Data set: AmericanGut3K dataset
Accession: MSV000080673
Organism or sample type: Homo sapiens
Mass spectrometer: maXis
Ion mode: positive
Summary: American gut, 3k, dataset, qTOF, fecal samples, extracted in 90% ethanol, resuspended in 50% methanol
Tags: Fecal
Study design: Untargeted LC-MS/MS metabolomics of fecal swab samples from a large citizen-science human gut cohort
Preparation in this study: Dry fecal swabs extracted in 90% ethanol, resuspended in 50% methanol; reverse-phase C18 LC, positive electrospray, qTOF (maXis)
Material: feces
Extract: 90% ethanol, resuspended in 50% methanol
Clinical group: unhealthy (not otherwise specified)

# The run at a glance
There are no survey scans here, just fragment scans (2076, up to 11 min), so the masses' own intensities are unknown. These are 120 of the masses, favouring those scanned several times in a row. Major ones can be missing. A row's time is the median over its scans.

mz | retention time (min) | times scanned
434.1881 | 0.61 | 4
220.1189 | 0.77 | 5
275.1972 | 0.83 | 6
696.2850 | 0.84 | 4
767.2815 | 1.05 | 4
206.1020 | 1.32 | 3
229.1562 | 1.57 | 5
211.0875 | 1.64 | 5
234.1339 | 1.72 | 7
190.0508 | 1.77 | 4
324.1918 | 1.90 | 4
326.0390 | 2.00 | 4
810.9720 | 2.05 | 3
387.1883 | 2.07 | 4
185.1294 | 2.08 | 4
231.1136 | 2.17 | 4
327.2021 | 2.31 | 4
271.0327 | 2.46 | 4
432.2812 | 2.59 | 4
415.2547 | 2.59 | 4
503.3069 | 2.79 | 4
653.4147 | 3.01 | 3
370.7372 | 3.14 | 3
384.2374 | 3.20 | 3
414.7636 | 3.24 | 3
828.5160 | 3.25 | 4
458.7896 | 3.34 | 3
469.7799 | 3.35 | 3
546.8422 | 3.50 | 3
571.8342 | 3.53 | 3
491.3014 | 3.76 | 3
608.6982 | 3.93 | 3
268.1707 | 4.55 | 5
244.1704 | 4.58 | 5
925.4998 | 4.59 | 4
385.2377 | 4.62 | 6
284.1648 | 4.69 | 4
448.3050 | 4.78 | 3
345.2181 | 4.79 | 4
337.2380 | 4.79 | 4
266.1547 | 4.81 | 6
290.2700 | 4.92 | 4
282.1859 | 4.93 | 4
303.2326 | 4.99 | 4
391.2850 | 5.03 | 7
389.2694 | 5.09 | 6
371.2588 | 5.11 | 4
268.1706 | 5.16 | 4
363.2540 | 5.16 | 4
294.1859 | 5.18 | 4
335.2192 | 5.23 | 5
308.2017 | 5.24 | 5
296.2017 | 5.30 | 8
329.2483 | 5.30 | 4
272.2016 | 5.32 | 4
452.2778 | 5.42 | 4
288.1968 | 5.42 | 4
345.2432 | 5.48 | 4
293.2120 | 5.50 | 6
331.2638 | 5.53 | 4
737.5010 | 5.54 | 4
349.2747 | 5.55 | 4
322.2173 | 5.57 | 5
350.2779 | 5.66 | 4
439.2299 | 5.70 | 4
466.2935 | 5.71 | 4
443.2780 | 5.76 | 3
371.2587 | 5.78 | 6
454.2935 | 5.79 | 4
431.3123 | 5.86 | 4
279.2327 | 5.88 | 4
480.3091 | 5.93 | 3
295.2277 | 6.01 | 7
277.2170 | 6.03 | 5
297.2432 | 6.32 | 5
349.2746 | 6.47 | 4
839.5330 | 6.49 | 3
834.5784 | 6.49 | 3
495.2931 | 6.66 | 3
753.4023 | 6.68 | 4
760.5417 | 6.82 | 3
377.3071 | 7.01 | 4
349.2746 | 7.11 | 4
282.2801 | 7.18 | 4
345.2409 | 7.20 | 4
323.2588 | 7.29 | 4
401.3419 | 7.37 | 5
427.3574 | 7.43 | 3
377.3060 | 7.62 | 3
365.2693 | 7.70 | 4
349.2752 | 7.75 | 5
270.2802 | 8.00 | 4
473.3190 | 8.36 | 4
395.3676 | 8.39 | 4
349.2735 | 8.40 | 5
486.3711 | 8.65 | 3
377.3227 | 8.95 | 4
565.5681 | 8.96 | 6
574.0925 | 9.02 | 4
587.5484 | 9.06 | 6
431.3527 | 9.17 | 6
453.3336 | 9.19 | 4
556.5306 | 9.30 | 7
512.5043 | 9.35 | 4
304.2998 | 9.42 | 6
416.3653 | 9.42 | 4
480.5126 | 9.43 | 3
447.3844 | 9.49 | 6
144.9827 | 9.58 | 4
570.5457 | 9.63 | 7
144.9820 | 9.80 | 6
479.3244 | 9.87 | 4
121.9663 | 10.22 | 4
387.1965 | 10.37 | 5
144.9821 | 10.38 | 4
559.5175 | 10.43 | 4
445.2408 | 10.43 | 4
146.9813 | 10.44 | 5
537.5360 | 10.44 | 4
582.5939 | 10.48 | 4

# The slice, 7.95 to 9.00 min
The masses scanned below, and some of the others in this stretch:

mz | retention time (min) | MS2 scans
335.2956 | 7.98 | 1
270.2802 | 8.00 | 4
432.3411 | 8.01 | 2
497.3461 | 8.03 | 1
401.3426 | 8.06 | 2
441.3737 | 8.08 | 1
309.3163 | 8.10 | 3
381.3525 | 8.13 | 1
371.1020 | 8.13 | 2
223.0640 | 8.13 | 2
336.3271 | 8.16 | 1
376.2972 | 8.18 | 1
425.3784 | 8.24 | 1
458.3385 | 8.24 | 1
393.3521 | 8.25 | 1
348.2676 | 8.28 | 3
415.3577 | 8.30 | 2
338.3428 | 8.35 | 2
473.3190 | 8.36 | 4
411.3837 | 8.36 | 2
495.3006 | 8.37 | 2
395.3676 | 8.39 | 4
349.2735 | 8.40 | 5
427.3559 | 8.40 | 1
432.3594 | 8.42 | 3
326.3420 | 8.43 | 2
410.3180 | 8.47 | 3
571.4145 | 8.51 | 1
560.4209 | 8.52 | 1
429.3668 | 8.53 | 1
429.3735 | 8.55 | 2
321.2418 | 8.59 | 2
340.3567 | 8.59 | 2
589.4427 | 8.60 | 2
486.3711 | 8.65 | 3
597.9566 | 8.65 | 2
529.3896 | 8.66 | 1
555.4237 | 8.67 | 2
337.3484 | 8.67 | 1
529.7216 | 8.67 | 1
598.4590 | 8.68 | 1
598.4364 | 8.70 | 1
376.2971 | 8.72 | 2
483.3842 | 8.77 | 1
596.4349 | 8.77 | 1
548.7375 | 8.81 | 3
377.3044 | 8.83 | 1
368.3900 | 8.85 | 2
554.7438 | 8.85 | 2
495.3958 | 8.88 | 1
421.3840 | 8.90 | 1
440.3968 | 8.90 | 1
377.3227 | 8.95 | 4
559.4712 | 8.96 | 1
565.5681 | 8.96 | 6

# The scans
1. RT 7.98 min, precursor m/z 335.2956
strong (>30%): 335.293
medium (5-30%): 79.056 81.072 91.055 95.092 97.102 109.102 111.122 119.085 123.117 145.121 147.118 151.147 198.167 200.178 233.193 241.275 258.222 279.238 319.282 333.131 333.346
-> Small ions: 147.118 C11H15+, 123.117 C9H15+, 109.102 C8H13+, 97.102 C7H13+, 91.055 C7H7+. Often a marker: 91.055 (benzyl or tropylium); isomers are possible.

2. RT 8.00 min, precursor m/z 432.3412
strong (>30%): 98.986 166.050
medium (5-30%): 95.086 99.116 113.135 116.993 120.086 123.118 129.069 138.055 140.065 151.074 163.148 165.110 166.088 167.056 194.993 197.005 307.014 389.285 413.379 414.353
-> Small ions: 163.148 C12H19+, 123.118 C9H15+, 95.086 C7H11+.

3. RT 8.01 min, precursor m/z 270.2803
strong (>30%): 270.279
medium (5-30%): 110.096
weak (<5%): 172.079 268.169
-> Ion formula probably C17H36NO+. This scan alone may not settle the call.

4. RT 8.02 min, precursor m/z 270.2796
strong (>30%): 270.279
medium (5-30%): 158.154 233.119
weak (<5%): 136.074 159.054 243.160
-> Ion C17H36NO+, likely [M+H]+ of C17H35NO; structure open.

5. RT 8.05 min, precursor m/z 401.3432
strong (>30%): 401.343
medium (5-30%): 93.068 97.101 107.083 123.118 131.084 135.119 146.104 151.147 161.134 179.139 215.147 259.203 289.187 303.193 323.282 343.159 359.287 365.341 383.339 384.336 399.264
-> Small ions: 161.134 C12H17+, 123.118 C9H15+, 97.101 C7H13+.

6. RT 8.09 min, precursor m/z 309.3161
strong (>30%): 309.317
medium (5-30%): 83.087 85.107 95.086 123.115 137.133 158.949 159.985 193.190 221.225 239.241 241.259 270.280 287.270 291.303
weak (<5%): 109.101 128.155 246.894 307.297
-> Ion formula probably C21H41O+. This scan alone may not settle the call.

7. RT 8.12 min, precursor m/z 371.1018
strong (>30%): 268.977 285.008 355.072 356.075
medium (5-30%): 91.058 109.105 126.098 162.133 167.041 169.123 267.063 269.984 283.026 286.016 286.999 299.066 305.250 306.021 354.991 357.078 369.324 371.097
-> Likely siloxane background ion.

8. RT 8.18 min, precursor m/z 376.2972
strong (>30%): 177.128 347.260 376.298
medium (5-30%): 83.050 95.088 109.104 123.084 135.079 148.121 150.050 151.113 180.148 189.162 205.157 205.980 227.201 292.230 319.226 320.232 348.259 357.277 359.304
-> Small ions: 151.113 C10H15O+.

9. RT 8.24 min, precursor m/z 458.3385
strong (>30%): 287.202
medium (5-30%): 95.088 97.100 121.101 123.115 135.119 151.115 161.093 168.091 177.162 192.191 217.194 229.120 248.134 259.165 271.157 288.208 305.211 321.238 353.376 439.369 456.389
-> Small ions: 161.093 C6H13N2O3+.

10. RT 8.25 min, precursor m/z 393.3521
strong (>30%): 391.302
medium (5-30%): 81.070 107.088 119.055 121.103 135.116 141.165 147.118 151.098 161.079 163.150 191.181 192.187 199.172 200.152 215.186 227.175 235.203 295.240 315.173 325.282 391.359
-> Small ions: 147.118 C11H15+, 141.165 C10H21+, 121.103 C9H13+, 81.070 C6H9+.

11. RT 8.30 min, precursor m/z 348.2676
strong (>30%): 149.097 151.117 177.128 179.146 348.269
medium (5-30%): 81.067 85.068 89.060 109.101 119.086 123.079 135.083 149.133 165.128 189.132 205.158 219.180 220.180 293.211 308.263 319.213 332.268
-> Small ions: 149.133 C11H17+, 149.097 C10H13O+, 119.086 C9H11+, 89.060 C4H9O2+.

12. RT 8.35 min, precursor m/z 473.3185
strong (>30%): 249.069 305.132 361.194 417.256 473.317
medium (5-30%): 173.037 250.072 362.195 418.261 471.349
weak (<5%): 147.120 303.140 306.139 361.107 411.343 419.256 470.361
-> Ion C29H46O3P+, likely [M+H]+ of C29H45O3P; structure open.
Possible structures for C29H45O3P [M+H]+ (probability):
CC(C)(C)c1ccc(OP(C)(=O)Oc2ccc(C(C)(C)C)cc2C(C)(C)C)c(C(C)(C)C)c1: 25%
bis(2,4-ditert-butylphenyl) methyl phosphite, COP(Oc1ccc(C(C)(C)C)cc1C(C)(C)C)Oc1ccc(C(C)(C)C)cc1C(C)(C)C: 14%
Cc1cc(C(C)(C)C)c(OP(O)Oc2ccc(C(C)(C)C)cc2C(C)(C)C)c(C(C)(C)C)c1: 11%
something else: 50%
Peak formulas, by exact mass:
173.037 = C7H10O3P+
249.069 = C13H14O3P+
305.132 = C17H22O3P+
361.194 = C21H30O3P+
417.256 = C25H38O3P+
473.317 = C29H46O3P+ precursor

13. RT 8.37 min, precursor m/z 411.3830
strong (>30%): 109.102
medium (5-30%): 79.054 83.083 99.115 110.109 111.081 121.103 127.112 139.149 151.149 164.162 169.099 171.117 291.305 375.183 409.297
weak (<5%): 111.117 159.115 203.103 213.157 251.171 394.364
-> Ion formula C26H51O3+; adduct and structure open.
Possible structures for C26H50O3 [M+H]+ (probability):
6-(oxiran-2-yl)hexyl octadecanoate, CCCCCCCCCCCCCCCCCC(=O)OCCCCCCC1CO1: 5%
4-(oxolan-2-yl)butan-2-yl octadecanoate, CCCCCCCCCCCCCCCCCC(=O)OC(C)CCC1CCCO1: 4%
octyl (Z,12R)-12-hydroxyoctadec-9-enoate, CCCCCCCCOC(=O)CCCCCCCC=CCC(O)CCCCCC: 3%
something else: 88%
Peak formulas, by exact mass:
79.054 = C6H7+
109.102 = C8H13+
111.081 = C7H11O+
111.117 = C8H15+
127.112 = C8H15O+
139.149 = C10H19+
151.149 = C11H19+
291.305 = C21H39+

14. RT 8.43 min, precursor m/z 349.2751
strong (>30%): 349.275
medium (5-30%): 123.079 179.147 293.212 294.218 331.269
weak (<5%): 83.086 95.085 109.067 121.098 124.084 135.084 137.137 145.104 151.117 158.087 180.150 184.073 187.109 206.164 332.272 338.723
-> Ion formula probably C22H37O3+. This scan alone may not settle the call.

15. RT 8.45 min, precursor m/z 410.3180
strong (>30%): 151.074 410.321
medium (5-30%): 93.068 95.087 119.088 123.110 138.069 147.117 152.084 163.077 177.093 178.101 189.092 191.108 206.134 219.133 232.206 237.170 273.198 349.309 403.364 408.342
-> Small ions: 147.117 C11H15+, 95.087 C7H11+.

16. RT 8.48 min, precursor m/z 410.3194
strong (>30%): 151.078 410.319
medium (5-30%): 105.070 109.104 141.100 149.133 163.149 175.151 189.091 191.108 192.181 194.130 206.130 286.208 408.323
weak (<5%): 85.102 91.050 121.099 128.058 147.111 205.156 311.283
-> Small ions: 163.149 C12H19+, 149.133 C11H17+, 105.070 C8H9+, 85.102 C6H13+.

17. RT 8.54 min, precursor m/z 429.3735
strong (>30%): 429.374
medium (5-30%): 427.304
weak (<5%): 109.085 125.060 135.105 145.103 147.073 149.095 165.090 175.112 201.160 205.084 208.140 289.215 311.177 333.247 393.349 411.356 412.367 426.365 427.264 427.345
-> Ion formula C29H49O2+; adduct and structure open. This scan alone may not settle the call.

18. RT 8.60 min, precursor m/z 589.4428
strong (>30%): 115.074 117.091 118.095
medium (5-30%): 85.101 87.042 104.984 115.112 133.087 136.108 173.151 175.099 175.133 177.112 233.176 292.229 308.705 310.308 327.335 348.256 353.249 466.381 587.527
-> Ion formula probably C36H61O6+. This scan alone may not settle the call.

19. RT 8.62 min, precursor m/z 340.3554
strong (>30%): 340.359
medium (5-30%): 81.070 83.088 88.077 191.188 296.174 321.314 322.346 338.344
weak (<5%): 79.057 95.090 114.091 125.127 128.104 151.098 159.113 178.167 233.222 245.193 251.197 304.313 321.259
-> Ion formula probably C22H46NO+. This scan alone may not settle the call.

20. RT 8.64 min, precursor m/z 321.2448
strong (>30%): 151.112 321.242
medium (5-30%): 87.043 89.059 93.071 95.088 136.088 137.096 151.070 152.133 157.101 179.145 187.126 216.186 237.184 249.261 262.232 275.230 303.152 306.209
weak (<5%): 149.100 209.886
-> Small ions: 93.071 C7H9+, 89.059 C4H9O2+.

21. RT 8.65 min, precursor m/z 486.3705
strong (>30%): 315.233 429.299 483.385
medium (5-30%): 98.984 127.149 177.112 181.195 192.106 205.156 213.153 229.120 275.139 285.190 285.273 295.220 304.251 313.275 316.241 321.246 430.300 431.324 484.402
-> Small ions: 127.149 C9H19+.

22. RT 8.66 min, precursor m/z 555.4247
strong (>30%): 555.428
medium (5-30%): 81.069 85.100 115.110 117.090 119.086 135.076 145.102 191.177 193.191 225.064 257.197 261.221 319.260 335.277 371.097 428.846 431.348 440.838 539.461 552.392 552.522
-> Ion formula C30H60NaO7+; adduct and structure open. This scan alone may not settle the call.

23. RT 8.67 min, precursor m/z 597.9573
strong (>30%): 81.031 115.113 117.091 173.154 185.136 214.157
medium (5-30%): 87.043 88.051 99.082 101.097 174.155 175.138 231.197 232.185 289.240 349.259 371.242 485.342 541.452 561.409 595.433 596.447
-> Small ions: 101.097 C6H13O+, 99.082 C6H11O+.

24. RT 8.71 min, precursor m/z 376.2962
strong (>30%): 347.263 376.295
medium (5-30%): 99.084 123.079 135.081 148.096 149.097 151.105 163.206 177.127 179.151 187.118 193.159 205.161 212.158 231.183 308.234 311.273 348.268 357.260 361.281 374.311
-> Precursor loses C5H8 to 308.234. Small ions: 135.081 C9H11O+.

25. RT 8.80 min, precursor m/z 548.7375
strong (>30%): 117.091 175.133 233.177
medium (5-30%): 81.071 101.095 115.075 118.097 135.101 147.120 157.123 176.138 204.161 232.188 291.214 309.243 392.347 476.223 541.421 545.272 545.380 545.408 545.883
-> Small ions: 81.071 C6H9+.

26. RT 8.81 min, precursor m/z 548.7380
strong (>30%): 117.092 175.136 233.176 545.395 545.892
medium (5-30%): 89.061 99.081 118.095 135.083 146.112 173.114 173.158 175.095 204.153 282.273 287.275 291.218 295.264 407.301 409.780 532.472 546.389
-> Small ions: 117.092 C6H13O2+, 89.061 C4H9O2+.

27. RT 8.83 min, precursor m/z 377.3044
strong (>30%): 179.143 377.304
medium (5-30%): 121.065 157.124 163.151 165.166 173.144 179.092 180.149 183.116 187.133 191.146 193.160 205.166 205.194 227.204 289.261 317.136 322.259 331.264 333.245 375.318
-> Ion formula probably C24H41O3+.

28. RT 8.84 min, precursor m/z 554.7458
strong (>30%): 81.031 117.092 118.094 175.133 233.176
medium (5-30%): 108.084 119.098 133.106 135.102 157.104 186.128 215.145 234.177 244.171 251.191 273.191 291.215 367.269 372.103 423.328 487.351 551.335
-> Small ions: 135.102 C6H15O3+, 117.092 C6H13O2+.

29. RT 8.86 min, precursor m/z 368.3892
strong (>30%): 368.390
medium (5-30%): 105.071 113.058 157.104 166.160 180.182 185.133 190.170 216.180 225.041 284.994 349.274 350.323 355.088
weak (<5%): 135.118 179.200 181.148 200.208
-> Ion formula probably C24H50NO+. This scan alone may not settle the call.

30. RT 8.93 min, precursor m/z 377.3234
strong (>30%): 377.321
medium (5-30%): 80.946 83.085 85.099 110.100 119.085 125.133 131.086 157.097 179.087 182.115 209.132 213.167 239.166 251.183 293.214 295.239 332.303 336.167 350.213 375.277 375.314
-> Precursor loses CH3NO to 332.303. Small ions: 131.086 C10H11+, 125.133 C9H17+.

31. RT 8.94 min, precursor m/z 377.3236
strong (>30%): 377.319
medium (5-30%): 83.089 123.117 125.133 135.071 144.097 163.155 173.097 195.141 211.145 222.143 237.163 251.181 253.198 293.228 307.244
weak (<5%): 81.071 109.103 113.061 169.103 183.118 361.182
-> Small ions: 169.103 C13H13+, 125.133 C9H17+, 123.117 C9H15+.

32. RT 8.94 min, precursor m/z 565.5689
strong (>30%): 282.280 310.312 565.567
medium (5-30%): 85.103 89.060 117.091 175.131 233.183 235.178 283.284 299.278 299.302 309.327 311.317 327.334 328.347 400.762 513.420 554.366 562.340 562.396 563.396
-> [M+H]+ of C36H72N2O2; a weak lead is N-[2-(hexadecanoylamino)ethyl]octadecanamide, CCCCCCCCCCCCCCCCCC(=O)NCCNC(=O)CCCCCCCCCCCCCCC or something close to it. This scan alone may not settle the call.
Peak formulas, by exact mass:
117.091 = C6H13O2+
282.280 = C18H36NO+
309.327 = C20H41N2+
310.312 = C20H40NO+
565.567 = C36H73N2O2+ precursor

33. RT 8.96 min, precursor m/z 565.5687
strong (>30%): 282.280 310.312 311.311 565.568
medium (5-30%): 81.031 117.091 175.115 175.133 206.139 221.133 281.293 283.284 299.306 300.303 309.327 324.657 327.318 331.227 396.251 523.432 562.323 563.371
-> [M+H]+ of C36H72N2O2; a weak lead is N-[2-(hexadecanoylamino)ethyl]octadecanamide, CCCCCCCCCCCCCCCCCC(=O)NCCNC(=O)CCCCCCCCCCCCCCC or something close to it. This scan alone may not settle the call.
Peak formulas, by exact mass:
117.091 = C6H13O2+
282.280 = C18H36NO+
299.306 = C18H39N2O+
309.327 = C20H41N2+
310.312 = C20H40NO+
565.568 = C36H73N2O2+ precursor

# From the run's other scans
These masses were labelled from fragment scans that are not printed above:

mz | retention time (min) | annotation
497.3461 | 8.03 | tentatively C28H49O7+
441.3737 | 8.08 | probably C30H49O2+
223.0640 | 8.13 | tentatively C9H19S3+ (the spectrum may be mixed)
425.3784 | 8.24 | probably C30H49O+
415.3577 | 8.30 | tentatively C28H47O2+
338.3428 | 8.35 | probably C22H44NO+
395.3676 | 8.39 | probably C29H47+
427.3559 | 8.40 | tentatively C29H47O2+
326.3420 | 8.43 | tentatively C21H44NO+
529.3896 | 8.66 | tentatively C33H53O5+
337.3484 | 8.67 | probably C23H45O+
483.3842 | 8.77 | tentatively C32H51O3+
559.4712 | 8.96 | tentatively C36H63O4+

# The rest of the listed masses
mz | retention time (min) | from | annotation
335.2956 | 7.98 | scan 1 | unknown
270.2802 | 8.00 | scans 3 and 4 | probably C17H35NO [M+H]+
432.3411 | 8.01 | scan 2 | unknown
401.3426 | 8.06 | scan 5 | unknown
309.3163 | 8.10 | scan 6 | tentatively C21H41O+
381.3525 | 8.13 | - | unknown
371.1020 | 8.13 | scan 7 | probably a siloxane background ion
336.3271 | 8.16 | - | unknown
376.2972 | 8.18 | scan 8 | unknown
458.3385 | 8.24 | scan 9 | unknown
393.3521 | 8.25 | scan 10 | unknown
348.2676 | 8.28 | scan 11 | unknown
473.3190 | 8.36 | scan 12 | probably C29H45O3P [M+H]+
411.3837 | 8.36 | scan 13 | C26H51O3+
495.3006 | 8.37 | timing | probably [M+Na]+ of the molecule that gives 473.3190 (C29H45O3P)
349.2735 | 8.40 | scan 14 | tentatively C22H37O3+
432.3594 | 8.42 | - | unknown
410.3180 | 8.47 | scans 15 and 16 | unknown
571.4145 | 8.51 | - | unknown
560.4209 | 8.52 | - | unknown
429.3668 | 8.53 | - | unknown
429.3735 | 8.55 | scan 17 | probably C29H49O2+
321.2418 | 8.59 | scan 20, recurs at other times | unknown (perhaps background, or a peak's tail)
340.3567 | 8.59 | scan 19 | tentatively C22H46NO+
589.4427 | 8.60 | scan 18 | tentatively C36H61O6+
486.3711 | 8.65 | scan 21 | unknown
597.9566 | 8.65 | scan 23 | unknown
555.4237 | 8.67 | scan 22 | probably C30H60NaO7+
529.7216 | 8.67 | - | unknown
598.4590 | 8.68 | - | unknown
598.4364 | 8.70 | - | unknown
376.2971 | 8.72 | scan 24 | unknown
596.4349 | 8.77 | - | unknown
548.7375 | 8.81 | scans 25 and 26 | unknown
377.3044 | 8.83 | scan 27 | tentatively C24H41O3+
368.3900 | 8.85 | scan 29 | tentatively C24H50NO+
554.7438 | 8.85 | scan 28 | unknown
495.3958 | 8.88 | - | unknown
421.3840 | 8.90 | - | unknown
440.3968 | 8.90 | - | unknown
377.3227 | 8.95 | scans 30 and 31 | unknown
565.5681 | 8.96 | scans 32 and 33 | tentatively N-[2-(hexadecanoylamino)ethyl]octadecanamide or an isomer, C36H72N2O2 [M+H]+, usually a lab contaminant

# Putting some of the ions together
- At 8.36 min, 2 masses probably come from one molecule, C29H45O3P: 473.3190 [M+H]+ and 495.3006 [M+Na]+.